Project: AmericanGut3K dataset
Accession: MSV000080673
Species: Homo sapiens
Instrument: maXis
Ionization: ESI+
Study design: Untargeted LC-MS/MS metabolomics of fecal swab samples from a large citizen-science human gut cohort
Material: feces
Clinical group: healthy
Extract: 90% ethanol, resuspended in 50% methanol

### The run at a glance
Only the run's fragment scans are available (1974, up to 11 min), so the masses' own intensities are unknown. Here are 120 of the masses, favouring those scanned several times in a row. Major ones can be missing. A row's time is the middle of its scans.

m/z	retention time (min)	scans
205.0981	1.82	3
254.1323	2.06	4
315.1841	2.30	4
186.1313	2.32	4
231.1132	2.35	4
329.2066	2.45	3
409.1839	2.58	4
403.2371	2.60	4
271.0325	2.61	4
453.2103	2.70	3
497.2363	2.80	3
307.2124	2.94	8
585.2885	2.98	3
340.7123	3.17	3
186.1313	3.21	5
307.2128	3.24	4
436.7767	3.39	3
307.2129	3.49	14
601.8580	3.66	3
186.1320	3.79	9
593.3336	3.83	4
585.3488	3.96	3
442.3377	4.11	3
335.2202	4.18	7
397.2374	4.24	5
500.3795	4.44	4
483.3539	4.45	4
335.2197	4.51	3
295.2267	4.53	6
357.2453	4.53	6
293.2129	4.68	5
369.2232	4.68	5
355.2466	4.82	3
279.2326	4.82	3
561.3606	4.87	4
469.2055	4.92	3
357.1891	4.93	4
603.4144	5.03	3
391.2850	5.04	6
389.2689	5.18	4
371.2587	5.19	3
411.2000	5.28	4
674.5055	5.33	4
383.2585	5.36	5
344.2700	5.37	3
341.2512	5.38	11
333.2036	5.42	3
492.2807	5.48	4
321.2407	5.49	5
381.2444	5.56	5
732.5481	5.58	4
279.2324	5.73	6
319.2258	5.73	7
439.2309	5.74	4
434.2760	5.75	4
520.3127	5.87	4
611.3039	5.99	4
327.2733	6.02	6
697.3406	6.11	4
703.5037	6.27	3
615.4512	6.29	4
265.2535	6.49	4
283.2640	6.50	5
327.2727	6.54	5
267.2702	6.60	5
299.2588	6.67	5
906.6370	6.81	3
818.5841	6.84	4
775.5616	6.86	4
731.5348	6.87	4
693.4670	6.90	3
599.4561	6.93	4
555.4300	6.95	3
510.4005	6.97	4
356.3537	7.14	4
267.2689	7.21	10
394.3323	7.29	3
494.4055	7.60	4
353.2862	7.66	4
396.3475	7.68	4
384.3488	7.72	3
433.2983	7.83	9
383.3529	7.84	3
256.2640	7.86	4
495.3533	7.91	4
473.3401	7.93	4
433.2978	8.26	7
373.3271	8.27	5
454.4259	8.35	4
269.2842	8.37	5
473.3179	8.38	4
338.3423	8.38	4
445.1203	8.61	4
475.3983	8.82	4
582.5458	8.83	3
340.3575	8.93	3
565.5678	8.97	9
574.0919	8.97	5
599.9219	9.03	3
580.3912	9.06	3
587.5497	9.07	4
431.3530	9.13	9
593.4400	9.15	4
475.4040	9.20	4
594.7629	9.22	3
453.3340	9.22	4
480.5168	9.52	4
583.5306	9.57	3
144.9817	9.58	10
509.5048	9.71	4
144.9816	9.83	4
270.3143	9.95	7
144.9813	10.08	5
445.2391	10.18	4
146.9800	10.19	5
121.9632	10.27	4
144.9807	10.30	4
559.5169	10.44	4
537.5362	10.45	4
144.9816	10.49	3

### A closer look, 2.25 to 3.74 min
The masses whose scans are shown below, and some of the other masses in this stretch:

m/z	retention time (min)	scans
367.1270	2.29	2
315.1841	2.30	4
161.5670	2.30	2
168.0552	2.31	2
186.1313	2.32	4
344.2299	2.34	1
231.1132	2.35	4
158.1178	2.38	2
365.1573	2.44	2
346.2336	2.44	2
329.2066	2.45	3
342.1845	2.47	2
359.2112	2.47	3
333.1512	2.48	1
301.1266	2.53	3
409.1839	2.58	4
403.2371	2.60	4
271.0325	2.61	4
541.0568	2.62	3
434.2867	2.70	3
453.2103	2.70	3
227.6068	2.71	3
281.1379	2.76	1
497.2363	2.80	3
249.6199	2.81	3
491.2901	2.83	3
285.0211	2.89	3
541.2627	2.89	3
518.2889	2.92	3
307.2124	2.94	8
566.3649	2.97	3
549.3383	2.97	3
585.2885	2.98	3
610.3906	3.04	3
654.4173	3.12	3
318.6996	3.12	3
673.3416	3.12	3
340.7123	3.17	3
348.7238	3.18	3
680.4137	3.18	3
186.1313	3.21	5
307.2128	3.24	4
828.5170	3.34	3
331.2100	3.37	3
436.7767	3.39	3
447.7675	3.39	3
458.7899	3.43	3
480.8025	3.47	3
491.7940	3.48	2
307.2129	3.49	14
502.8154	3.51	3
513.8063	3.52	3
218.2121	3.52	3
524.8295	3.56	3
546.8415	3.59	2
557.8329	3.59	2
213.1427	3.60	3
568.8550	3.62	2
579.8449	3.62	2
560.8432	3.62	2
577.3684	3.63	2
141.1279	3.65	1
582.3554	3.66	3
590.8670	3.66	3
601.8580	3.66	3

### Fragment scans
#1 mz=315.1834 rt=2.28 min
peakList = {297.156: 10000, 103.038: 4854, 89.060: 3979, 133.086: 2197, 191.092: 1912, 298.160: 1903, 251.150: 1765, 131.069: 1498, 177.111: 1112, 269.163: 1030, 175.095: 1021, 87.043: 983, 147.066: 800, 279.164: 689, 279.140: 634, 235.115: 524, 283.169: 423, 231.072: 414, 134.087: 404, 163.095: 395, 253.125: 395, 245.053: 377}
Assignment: Probably not a sample metabolite as such: magnesium adduct ion, MgC15H31O3S+.

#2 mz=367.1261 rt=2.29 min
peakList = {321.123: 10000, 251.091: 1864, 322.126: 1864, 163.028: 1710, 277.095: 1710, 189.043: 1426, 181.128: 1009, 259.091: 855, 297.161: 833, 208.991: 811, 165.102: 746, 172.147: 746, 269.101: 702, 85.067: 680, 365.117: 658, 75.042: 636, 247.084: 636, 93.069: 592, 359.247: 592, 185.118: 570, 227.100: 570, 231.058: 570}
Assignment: Tentative composition C20H19N2O5+. A better scan would help confirm this.
Peaks: 321.123: C19H17N2O3+ (CH2O2 lost) | 277.095: C17H13N2O2+ (C3H6O3 lost) | 251.091: C13H15O5+ | 189.043: C10H7NO3+• | 165.102: C9H13N2O+ | 93.069: C7H9+

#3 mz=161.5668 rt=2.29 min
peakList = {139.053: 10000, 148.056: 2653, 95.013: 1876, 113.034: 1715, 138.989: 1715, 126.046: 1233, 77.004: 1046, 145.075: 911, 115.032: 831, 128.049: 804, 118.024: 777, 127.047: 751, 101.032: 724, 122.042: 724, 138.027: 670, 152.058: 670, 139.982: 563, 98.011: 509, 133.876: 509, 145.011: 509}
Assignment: Not annotated.

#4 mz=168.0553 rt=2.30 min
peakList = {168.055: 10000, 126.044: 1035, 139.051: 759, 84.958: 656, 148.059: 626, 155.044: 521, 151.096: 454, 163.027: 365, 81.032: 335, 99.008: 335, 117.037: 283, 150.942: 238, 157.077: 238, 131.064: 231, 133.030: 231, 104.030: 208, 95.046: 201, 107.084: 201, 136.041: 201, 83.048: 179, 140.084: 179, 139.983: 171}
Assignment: Precursor loses C2H2O to 126.044. Low-mass fragments fit 99.008 C4H3O3+.

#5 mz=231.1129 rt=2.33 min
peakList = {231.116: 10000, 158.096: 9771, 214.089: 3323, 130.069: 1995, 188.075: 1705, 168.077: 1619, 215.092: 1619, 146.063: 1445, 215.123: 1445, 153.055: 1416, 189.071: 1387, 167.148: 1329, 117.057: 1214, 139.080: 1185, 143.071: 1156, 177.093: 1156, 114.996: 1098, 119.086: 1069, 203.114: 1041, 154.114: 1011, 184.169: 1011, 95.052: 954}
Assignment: Low-mass fragments fit 158.096 C11H12N+, 119.086 C9H11+.

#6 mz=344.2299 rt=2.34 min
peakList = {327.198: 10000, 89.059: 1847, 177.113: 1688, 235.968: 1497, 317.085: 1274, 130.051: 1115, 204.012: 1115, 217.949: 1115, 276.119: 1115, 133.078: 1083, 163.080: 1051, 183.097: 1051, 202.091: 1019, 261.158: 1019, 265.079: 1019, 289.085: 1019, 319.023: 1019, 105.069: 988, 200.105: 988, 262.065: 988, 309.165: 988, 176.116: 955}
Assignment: Tentative composition C14H34NO8+. A better scan would help confirm this.

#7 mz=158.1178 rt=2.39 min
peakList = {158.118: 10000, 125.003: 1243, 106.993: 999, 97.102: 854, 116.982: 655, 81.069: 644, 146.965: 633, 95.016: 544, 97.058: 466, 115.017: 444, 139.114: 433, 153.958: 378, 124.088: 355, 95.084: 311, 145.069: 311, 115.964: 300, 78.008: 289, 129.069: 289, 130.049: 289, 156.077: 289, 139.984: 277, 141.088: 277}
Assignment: Tentative composition C8H16NO2+.

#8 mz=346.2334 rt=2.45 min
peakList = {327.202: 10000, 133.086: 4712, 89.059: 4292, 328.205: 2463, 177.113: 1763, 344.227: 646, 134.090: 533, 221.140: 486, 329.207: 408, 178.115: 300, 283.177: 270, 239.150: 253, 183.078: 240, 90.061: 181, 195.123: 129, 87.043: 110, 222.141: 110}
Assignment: Tentatively heptaethylene glycol, OCCOCCOCCOCCOCCOCCOCCO (C14H30O8, [M+NH4]+). What was isolated is the M+2 isotope of that ion.

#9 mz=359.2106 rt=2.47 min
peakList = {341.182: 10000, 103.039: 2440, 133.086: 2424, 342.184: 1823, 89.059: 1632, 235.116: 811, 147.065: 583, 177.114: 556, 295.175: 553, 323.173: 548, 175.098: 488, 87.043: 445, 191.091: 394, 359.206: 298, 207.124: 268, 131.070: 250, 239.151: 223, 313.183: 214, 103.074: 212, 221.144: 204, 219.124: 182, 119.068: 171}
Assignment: Probably not a sample metabolite as such: magnesium adduct ion, MgC17H35O4S+.

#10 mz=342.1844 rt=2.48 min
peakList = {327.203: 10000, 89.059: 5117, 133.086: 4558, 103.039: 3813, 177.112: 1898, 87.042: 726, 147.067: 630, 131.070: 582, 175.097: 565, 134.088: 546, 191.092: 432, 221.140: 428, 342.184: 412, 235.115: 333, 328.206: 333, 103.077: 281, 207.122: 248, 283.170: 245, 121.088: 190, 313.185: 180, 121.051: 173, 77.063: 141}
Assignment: Probably not a sample metabolite as such: magnesium adduct ion, MgC18H28N3S+.

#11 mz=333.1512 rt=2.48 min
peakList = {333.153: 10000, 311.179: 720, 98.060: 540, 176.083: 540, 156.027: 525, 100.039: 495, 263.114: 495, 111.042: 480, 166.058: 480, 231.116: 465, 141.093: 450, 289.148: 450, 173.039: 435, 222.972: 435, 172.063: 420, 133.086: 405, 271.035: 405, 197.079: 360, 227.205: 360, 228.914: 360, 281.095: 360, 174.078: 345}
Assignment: The ion is C13H26NaO8+. This ion alone may not settle the call.

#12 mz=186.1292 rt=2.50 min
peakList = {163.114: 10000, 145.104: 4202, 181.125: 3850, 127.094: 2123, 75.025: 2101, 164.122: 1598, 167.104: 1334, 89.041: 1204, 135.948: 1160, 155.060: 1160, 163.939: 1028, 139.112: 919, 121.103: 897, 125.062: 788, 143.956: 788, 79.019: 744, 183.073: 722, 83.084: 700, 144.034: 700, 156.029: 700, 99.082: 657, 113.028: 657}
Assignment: Low-mass fragments fit 83.084 C6H11+.

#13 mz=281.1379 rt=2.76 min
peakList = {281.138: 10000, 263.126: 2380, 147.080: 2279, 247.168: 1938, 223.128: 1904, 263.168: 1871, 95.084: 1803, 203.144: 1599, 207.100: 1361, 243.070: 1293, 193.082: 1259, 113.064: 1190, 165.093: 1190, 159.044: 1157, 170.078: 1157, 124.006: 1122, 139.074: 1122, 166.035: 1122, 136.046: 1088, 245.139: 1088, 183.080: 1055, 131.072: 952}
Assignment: Ion C15H21O5+, likely [M+H]+ of C15H20O5; structure open.

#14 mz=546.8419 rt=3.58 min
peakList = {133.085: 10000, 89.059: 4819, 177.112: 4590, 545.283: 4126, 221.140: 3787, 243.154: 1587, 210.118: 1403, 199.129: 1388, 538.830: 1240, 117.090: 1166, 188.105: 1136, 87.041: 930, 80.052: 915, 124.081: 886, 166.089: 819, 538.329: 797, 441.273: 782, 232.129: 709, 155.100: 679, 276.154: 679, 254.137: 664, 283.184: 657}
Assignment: Low-mass fragments fit 89.059 C4H9O2+. Possible markers: 89.059 (polyethylene glycol unit).

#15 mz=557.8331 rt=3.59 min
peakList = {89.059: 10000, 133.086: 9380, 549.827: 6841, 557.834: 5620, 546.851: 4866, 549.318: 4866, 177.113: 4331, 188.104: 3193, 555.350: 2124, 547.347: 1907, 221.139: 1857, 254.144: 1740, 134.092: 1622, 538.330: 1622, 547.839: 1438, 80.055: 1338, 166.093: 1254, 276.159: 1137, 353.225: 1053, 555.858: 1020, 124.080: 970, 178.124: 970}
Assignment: Low-mass fragments fit 89.059 C4H9O2+. Possible markers: 89.059 (polyethylene glycol unit).

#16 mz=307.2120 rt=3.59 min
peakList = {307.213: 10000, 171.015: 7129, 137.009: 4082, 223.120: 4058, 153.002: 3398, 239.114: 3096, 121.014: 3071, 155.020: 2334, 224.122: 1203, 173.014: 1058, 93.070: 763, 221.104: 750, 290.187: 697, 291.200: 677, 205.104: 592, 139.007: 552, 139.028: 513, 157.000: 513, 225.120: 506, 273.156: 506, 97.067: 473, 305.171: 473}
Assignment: Low-mass fragments fit 93.070 C7H9+.

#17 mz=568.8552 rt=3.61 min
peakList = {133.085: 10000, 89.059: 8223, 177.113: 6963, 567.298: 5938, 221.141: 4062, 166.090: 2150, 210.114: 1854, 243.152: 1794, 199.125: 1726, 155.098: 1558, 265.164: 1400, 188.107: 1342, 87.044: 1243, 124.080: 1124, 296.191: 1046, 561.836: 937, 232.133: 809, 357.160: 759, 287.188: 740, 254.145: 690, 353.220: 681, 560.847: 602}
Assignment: Low-mass fragments fit 89.059 C4H9O2+, 87.044 C4H7O2+. Possible markers: 89.059 (polyethylene glycol unit).

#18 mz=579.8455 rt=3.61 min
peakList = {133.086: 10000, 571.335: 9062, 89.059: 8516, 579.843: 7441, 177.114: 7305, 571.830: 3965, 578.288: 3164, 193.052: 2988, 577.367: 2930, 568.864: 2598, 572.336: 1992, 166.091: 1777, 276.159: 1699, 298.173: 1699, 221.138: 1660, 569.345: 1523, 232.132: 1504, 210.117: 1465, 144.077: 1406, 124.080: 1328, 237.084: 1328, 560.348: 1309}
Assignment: Low-mass fragments fit 133.086 C6H13O3+, 89.059 C4H9O2+. Possible markers: 133.086 (polyethylene glycol unit), 89.059 (polyethylene glycol unit).

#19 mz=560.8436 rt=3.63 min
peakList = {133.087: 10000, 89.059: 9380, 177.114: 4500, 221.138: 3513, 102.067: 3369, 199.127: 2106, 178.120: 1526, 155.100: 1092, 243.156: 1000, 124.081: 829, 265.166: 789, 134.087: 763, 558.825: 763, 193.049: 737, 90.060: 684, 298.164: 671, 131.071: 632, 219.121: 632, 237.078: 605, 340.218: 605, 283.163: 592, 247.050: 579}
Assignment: Low-mass fragments fit 133.087 C6H13O3+, 131.071 C6H11O3+, 89.059 C4H9O2+. Possible markers: 133.087 (polyethylene glycol unit), 89.059 (polyethylene glycol unit).

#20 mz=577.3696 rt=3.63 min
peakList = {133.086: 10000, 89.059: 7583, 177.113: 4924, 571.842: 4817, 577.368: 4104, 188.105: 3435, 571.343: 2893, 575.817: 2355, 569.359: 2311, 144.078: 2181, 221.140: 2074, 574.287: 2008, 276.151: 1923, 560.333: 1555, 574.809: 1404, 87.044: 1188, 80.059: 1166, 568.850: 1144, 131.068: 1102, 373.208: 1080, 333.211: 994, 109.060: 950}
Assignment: Low-mass fragments fit 133.086 C6H13O3+, 89.059 C4H9O2+, 87.044 C4H7O2+. Possible markers: 133.086 (polyethylene glycol unit), 89.059 (polyethylene glycol unit).

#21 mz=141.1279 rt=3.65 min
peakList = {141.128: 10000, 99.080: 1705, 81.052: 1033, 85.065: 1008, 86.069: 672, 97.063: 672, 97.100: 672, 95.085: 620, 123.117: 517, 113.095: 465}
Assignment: Ion C9H17O+, likely [M+H]+ of C9H16O; structure open.
Candidates for C9H16O [M+H]+, with the chance of each: 3-nonen-2-one, CCCCCC=CC(C)=O: 0.43 | 8-Nonen-2-one, C=CCCCCCC(C)=O: 0.11 | 1-Nonen-4-one, C=CCC(=O)CCCCC: 0.08 | not listed: 0.38
Peaks: 141.128: C9H17O+ (precursor) | 123.117: C9H15+ (H2O lost) | 113.095: C7H13O+ (C2H4 lost) | 99.080: C6H11O+ (C3H6 lost) | 97.100: C7H13+ (C2H4O lost) | 95.085: C7H11+ (C2H6O lost) | 85.065: C5H9O+ (C4H8 lost)

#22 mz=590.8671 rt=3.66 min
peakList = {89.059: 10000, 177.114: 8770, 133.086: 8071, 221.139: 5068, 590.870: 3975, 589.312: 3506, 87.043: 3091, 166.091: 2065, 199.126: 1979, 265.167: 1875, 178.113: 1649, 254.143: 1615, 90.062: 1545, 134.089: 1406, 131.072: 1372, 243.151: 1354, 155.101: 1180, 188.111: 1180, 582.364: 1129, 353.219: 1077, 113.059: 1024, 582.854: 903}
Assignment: Low-mass fragments fit 133.086 C6H13O3+, 89.059 C4H9O2+, 87.043 C4H7O2+. Possible markers: 133.086 (polyethylene glycol unit), 89.059 (polyethylene glycol unit).

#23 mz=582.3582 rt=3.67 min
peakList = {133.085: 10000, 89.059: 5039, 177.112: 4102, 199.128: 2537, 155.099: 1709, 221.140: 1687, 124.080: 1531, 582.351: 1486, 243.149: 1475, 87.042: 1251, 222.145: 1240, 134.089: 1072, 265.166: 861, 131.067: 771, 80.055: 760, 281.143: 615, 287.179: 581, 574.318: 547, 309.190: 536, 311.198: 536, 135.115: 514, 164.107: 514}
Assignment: Tentative composition C38H48NO4+. This ion alone may not settle the call.
Peaks: 582.351: C38H48NO4+ (precursor) | 311.198: C21H27O2+ | 287.179: C22H23+ | 164.107: C10H14NO+

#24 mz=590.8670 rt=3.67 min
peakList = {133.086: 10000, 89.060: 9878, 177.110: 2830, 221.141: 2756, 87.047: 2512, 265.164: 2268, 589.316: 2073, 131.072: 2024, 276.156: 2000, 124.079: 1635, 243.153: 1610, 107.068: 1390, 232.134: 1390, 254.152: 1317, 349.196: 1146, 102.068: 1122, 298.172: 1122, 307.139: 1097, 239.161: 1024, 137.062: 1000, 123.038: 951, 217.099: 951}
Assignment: Low-mass fragments fit 133.086 C6H13O3+, 89.060 C4H9O2+. Possible markers: 133.086 (polyethylene glycol unit), 89.060 (polyethylene glycol unit).

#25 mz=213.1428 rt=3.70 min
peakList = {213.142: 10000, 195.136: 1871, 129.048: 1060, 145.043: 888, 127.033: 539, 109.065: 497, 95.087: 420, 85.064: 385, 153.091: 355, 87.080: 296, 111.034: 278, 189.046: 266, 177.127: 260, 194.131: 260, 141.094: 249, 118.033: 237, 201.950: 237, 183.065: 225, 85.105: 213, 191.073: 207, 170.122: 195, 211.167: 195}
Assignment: No confident match or formula.

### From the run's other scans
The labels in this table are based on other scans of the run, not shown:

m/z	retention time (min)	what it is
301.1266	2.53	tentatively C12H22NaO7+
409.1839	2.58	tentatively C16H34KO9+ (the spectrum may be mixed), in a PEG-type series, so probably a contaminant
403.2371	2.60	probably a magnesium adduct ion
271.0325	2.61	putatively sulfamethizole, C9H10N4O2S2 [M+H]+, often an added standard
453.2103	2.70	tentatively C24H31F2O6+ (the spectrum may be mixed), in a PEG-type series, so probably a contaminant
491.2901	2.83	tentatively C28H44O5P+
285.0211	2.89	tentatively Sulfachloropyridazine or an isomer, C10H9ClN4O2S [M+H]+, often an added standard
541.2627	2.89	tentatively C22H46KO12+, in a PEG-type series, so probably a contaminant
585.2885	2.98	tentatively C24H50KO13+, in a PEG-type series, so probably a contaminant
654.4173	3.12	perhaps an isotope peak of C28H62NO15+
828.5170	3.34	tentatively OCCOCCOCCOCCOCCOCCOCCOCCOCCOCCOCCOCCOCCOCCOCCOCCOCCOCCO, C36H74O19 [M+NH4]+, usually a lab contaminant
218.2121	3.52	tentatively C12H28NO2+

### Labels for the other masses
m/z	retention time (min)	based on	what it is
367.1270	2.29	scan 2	tentatively C20H19N2O5+
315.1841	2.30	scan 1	probably a magnesium adduct ion
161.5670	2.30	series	likely an ethoxylated polymer, one of a series 44.026 Da apart in neutral mass
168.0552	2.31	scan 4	unlabelled
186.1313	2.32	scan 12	unlabelled
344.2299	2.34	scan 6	tentatively C14H34NO8+
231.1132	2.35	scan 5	unlabelled
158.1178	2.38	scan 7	tentatively C8H16NO2+
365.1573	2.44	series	likely an ethoxylated polymer, one of a series 44.026 Da apart in neutral mass
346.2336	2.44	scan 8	perhaps an isotope peak of C14H34NO8+
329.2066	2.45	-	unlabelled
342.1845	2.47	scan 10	probably a magnesium adduct ion, in a PEG-type series, so probably a contaminant
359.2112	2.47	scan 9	probably a magnesium adduct ion
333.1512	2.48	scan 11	probably C13H26NaO8+
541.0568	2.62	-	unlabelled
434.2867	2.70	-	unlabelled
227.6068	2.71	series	likely an ethoxylated polymer, one of a series 44.026 Da apart in neutral mass
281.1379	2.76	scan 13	probably C15H20O5 [M+H]+
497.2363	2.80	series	likely an ethoxylated polymer, one of a series 44.026 Da apart in neutral mass
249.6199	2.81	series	likely an ethoxylated polymer, one of a series 44.026 Da apart in neutral mass
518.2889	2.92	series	likely an ethoxylated polymer, one of a series 44.026 Da apart in neutral mass
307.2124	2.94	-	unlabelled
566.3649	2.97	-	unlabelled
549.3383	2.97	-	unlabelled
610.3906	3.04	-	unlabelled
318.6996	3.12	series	likely an ethoxylated polymer, one of a series 44.026 Da apart in neutral mass
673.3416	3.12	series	likely an ethoxylated polymer, one of a series 44.026 Da apart in neutral mass
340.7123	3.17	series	likely an ethoxylated polymer, one of a series 44.026 Da apart in neutral mass
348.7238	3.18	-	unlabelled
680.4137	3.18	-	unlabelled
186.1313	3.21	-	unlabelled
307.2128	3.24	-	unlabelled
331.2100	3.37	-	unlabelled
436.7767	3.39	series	likely an ethoxylated polymer, one of a series 44.026 Da apart in neutral mass
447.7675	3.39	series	likely an ethoxylated polymer, one of a series 44.026 Da apart in neutral mass
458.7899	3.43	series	likely an ethoxylated polymer, one of a series 44.026 Da apart in neutral mass
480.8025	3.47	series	likely an ethoxylated polymer, one of a series 44.026 Da apart in neutral mass
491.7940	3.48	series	likely an ethoxylated polymer, one of a series 44.026 Da apart in neutral mass
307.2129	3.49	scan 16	unlabelled
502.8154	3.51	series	likely an ethoxylated polymer, one of a series 44.026 Da apart in neutral mass
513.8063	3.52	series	likely an ethoxylated polymer, one of a series 44.026 Da apart in neutral mass
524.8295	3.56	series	likely an ethoxylated polymer, one of a series 44.026 Da apart in neutral mass
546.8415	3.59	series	likely an ethoxylated polymer, one of a series 44.026 Da apart in neutral mass
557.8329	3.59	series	likely an ethoxylated polymer, one of a series 44.026 Da apart in neutral mass
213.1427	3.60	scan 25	unlabelled
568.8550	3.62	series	likely an ethoxylated polymer, one of a series 44.026 Da apart in neutral mass
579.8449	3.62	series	likely an ethoxylated polymer, one of a series 44.026 Da apart in neutral mass
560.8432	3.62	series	likely an ethoxylated polymer, one of a series 44.026 Da apart in neutral mass
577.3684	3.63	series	likely an ethoxylated polymer, one of a series 44.026 Da apart in neutral mass
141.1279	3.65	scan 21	probably C9H16O [M+H]+
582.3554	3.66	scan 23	tentatively C38H48NO4+
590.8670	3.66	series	likely an ethoxylated polymer, one of a series 44.026 Da apart in neutral mass
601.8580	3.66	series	likely an ethoxylated polymer, one of a series 44.026 Da apart in neutral mass